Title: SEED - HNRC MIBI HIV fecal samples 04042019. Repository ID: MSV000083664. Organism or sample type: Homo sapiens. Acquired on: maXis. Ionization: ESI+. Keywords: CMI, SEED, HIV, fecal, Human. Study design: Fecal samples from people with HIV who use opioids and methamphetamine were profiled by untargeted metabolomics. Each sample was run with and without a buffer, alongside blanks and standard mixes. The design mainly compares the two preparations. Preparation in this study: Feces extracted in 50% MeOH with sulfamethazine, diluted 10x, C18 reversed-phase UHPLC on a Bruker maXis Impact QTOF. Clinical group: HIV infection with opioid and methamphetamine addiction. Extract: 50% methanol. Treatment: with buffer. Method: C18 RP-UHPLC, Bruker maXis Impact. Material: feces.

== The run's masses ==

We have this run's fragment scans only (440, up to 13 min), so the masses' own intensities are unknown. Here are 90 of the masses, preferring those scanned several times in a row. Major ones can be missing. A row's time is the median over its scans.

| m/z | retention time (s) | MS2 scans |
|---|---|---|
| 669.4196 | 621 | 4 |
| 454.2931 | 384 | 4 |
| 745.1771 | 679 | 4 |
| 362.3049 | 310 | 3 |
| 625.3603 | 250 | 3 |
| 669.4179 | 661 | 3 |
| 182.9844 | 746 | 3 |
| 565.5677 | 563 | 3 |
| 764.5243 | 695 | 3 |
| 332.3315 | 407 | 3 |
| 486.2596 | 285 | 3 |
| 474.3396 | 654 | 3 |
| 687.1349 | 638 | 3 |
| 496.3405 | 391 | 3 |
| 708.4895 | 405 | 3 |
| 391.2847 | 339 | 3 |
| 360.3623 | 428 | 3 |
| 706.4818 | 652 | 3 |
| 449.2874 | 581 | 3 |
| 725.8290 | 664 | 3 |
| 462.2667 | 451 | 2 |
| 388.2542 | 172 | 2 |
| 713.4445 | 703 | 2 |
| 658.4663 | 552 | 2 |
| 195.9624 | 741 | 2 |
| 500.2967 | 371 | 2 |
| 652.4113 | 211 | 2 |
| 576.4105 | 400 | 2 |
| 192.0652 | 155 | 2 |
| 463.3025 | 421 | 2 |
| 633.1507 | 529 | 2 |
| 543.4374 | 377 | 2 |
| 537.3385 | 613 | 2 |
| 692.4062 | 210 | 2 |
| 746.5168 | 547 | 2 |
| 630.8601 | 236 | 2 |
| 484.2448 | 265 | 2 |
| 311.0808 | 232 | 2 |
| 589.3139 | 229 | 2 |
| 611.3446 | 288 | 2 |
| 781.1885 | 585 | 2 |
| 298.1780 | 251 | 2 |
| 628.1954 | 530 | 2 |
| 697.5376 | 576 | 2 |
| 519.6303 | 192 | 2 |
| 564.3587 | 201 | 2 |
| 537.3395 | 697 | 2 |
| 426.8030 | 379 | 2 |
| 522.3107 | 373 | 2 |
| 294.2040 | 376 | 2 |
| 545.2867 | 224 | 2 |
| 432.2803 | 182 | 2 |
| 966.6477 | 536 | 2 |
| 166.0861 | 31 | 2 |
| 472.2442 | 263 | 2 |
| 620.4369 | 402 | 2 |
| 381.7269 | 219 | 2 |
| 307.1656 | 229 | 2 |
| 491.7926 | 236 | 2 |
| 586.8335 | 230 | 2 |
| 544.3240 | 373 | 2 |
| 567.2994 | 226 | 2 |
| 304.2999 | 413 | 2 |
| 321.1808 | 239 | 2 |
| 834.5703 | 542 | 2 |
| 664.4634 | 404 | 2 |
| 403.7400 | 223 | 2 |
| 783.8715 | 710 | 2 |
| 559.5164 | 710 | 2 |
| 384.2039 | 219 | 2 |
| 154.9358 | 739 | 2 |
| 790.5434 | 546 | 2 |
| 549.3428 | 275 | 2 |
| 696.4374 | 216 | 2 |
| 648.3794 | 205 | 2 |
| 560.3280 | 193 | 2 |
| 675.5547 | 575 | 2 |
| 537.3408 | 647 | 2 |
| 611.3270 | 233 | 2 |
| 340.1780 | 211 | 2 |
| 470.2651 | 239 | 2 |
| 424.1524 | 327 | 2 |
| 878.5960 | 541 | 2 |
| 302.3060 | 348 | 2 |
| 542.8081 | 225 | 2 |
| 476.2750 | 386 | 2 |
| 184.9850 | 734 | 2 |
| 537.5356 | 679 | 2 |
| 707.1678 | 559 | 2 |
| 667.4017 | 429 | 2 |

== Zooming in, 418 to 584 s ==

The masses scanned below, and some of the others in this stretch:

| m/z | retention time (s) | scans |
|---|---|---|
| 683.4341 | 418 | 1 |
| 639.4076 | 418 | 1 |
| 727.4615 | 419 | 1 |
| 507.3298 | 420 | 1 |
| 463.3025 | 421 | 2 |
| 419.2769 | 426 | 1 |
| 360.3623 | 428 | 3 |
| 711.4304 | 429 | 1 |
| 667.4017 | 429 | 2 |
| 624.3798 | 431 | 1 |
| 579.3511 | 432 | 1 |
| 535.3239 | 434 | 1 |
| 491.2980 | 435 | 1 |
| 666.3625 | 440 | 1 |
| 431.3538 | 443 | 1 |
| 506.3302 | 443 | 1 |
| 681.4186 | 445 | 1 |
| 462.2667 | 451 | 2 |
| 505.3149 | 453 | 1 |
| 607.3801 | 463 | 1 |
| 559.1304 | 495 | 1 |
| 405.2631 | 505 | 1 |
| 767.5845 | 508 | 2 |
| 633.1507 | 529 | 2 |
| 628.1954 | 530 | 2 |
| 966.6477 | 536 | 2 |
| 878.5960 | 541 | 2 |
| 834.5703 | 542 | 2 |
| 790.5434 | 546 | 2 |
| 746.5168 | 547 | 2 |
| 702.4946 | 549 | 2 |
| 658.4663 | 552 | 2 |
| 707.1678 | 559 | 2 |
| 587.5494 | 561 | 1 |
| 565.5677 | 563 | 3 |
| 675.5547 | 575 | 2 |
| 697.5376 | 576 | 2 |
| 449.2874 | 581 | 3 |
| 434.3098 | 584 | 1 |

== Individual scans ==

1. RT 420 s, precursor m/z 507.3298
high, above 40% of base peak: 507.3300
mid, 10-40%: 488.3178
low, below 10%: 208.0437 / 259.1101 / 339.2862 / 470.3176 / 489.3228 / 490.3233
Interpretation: Tentative composition C29H47O7+. This scan alone may not settle the call.

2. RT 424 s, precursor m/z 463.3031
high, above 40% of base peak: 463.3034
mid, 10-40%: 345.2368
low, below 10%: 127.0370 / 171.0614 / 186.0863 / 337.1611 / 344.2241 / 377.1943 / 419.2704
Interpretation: Tentative composition C25H44NaO6+. This scan alone may not settle the call.

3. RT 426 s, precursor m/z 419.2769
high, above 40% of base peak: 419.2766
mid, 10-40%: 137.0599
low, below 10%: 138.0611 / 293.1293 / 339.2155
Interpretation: Tentative composition C23H40NaO5+.
Peak formulas, by exact mass: 419.2766: C23H40NaO5+ (precursor) | 137.0599: C8H9O2+

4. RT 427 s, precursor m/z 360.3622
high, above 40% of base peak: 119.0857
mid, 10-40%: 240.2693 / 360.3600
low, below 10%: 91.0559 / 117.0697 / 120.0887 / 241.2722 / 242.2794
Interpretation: [M]+ of C25H46N; a weak lead is (4-ethylphenyl)methyl-dimethyl-tetradecylazanium, CCCCCCCCCCCCCC[N+](C)(C)Cc1ccc(CC)cc1 or something close to it. Class: Benzene and substituted derivatives.
Peak formulas, by exact mass: 360.3600: C25H46N+ (precursor) | 240.2693: C16H34N+ | 119.0857: C9H11+ | 117.0697: C9H9+

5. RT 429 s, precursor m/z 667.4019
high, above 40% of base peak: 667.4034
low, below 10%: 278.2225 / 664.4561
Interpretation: [M+Na]+ of C34H60O11; a weak lead is CCCCCCCCc1ccc(OCCOCCOCCOCCOCCOCCOCCOCCOCCOC(C)=O)cc1 or something close to it. This ion alone may not settle the call.

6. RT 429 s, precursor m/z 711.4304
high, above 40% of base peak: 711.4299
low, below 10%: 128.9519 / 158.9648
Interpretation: Tentative composition C36H64NaO12+. This ion alone may not settle the call.

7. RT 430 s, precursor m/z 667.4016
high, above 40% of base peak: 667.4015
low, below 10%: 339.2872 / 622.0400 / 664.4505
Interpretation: The ion is C34H60NaO11+. This ion alone may not settle the call.

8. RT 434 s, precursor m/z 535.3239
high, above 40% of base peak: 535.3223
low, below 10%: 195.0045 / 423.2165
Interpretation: Tentative composition C28H48NaO8+. This scan alone may not settle the call.

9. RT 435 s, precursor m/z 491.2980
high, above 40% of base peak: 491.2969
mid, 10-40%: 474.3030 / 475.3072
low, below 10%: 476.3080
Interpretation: The ion is C26H44NaO7+. This scan alone may not settle the call.

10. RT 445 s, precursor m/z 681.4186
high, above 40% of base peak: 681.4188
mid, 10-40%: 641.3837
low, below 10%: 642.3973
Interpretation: C35H62NaO11+; most likely C35H62O11 as [M+Na]+. No structure assigned. This ion alone may not settle the call.
Peak formulas, by exact mass: 681.4188: C35H62NaO11+ (precursor) | 641.3837: C32H58NaO11+ (loss of C3H4)

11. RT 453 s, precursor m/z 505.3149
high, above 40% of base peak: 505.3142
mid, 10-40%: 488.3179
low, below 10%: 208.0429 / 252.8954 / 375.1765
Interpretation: Tentative composition C27H46NaO7+. This ion alone may not settle the call.

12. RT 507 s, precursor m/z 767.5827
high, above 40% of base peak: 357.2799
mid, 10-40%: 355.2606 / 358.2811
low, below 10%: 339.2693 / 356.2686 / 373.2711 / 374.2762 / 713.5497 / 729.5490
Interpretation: [M+H]+ of C48H78O7; a weak lead is CC(CCC(=O)OC1CCC2(C)C(C1)CC(O)C1C2CCC2(C)C(C(C)CCC(=O)O)CCC12)C1CCC2C3C(O)CC4CC(O)CCC4(C)C3CCC12C or something close to it. Class: Steroids and steroid derivatives. This scan alone may not settle the call.
Peak formulas, by exact mass: 713.5497: C48H73O4+ (loss of 3 H2O) | 357.2799: C24H37O2+ | 339.2693: C24H35O+
Possible structures for C48H78O7 [M+H]+ (probability): CC(CCC(=O)OC1CCC2(C)C(CCC3C2CC(O)C2(C)C(C(C)CCC(=O)O)CCC32)C1)C1CCC2C3CCC4CC(O)CCC4(C)C3CC(O)C12C 0.08 | CC(CCC(=O)OC1CCC2(C)C(C1)CC(O)C1C2CCC2(C)C(C(C)CCC(=O)O)CCC12)C1CCC2C3C(O)CC4CC(O)CCC4(C)C3CCC12C 0.08 | CC(CCC(=O)O)C1CCC2C3C(O)CC4CC(OC(=O)CCC(C)C5CCC6C7CCC8CC(O)CCC8(C)C7CC(O)C56C)CCC4(C)C3CCC12C 0.03 | not listed 0.81

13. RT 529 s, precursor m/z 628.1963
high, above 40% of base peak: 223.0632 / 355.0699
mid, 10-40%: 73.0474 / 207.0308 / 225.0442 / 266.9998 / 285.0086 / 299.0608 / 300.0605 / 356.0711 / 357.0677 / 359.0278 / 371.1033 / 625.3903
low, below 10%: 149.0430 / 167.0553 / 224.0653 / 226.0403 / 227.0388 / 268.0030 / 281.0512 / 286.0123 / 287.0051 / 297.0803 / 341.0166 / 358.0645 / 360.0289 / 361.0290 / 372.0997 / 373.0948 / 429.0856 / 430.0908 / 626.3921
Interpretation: Reads as siloxane background ion.

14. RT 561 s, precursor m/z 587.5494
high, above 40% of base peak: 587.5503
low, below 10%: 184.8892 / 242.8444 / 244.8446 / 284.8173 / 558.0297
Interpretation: The ion is C36H72N2NaO2+. This ion alone may not settle the call.

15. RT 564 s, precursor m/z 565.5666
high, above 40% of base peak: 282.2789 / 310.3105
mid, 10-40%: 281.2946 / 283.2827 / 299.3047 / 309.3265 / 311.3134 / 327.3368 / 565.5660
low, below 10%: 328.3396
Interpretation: [M+H]+ of C36H72N2O2; probably N-[2-(hexadecanoylamino)ethyl]octadecanamide, CCCCCCCCCCCCCCCCCC(=O)NCCNC(=O)CCCCCCCCCCCCCCC or a near isomer.
Peak formulas, by exact mass: 565.5660: C36H73N2O2+ (precursor) | 327.3368: C20H43N2O+ | 310.3105: C20H40NO+ | 309.3265: C20H41N2+ | 299.3047: C18H39N2O+ | 282.2789: C18H36NO+ | 281.2946: C18H37N2+

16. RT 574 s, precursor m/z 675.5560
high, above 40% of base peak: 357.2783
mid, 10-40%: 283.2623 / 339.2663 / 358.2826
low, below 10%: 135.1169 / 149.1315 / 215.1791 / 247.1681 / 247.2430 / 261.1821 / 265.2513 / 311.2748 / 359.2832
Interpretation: The ion is C42H75O6+.
Peak formulas, by exact mass: 357.2783: C24H37O2+ | 339.2663: C24H35O+ | 283.2623: C18H35O2+ | 265.2513: C18H33O+ | 247.2430: C18H31+ | 247.1681: C16H23O2+ | 215.1791: C16H23+ | 149.1315: C11H17+ | 135.1169: C10H15+

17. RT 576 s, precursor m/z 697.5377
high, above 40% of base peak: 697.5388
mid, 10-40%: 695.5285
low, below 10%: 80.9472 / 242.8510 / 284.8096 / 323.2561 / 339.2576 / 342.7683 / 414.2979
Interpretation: Tentative composition C42H74NaO6+. This ion alone may not settle the call.

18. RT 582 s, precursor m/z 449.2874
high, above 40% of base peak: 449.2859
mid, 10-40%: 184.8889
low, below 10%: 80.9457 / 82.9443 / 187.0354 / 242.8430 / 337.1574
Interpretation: Tentative composition C24H42NaO6+. This ion alone may not settle the call.

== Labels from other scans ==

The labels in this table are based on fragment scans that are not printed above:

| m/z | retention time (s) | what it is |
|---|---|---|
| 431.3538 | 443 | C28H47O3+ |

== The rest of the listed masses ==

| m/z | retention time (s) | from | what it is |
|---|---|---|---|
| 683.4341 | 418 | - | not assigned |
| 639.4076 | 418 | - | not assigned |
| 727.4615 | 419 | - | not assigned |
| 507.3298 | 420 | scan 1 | tentatively C29H47O7+ |
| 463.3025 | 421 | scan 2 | tentatively C25H44NaO6+ |
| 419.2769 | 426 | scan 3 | tentatively C23H40NaO5+ |
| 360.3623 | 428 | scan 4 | tentatively (4-ethylphenyl)methyl-dimethyl-tetradecylazanium or an isomer, C25H46N [M]+, usually a lab contaminant |
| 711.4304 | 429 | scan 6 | tentatively C36H64NaO12+ |
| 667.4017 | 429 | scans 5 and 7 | tentatively CCCCCCCCc1ccc(OCCOCCOCCOCCOCCOCCOCCOCCOCCOC(C)=O)cc1 or an isomer, C34H60O11 [M+Na]+, usually a lab contaminant |
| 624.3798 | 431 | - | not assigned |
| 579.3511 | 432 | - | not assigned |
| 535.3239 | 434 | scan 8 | tentatively C28H48NaO8+ |
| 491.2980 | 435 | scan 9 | probably C26H44NaO7+ |
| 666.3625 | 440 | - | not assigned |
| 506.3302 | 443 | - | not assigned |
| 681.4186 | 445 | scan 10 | probably C35H62O11 [M+Na]+ |
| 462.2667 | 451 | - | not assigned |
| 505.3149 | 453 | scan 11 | tentatively C27H46NaO7+ |
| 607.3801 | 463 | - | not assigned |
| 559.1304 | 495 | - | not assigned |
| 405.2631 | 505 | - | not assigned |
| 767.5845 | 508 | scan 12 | tentatively CC(CCC(=O)OC1CCC2(C)C(C1)CC(O)C1C2CCC2(C)C(C(C)CCC(=O)O)CCC12)C1CCC2C3C(O)CC4CC(O)CCC4(C)C3CCC12C or an isomer, C48H78O7 [M+H]+ |
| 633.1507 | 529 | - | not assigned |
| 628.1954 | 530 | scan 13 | probably a siloxane background ion |
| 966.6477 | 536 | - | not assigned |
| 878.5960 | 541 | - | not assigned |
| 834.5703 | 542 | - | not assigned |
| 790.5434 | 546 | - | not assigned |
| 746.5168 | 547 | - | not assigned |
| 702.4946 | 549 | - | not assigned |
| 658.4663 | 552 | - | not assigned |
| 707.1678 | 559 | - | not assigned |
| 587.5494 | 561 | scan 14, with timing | probably [M+Na]+ of the molecule that gives 565.5677 (likely N-[2-(hexadecanoylamino)ethyl]octadecanamide or an isomer), usually a lab contaminant |
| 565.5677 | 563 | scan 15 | likely N-[2-(hexadecanoylamino)ethyl]octadecanamide or an isomer, C36H72N2O2 [M+H]+, usually a lab contaminant |
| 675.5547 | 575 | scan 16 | C42H75O6+ |
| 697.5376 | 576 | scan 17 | tentatively C42H74NaO6+ |
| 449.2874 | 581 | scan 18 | tentatively C24H42NaO6+ |
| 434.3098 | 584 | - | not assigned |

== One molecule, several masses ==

- At 563 s, 2 masses probably come from one molecule, likely N-[2-(hexadecanoylamino)ethyl]octadecanamide or an isomer (C36H72N2O2), usually a lab contaminant: 565.5677 [M+H]+ and 587.5494 [M+Na]+.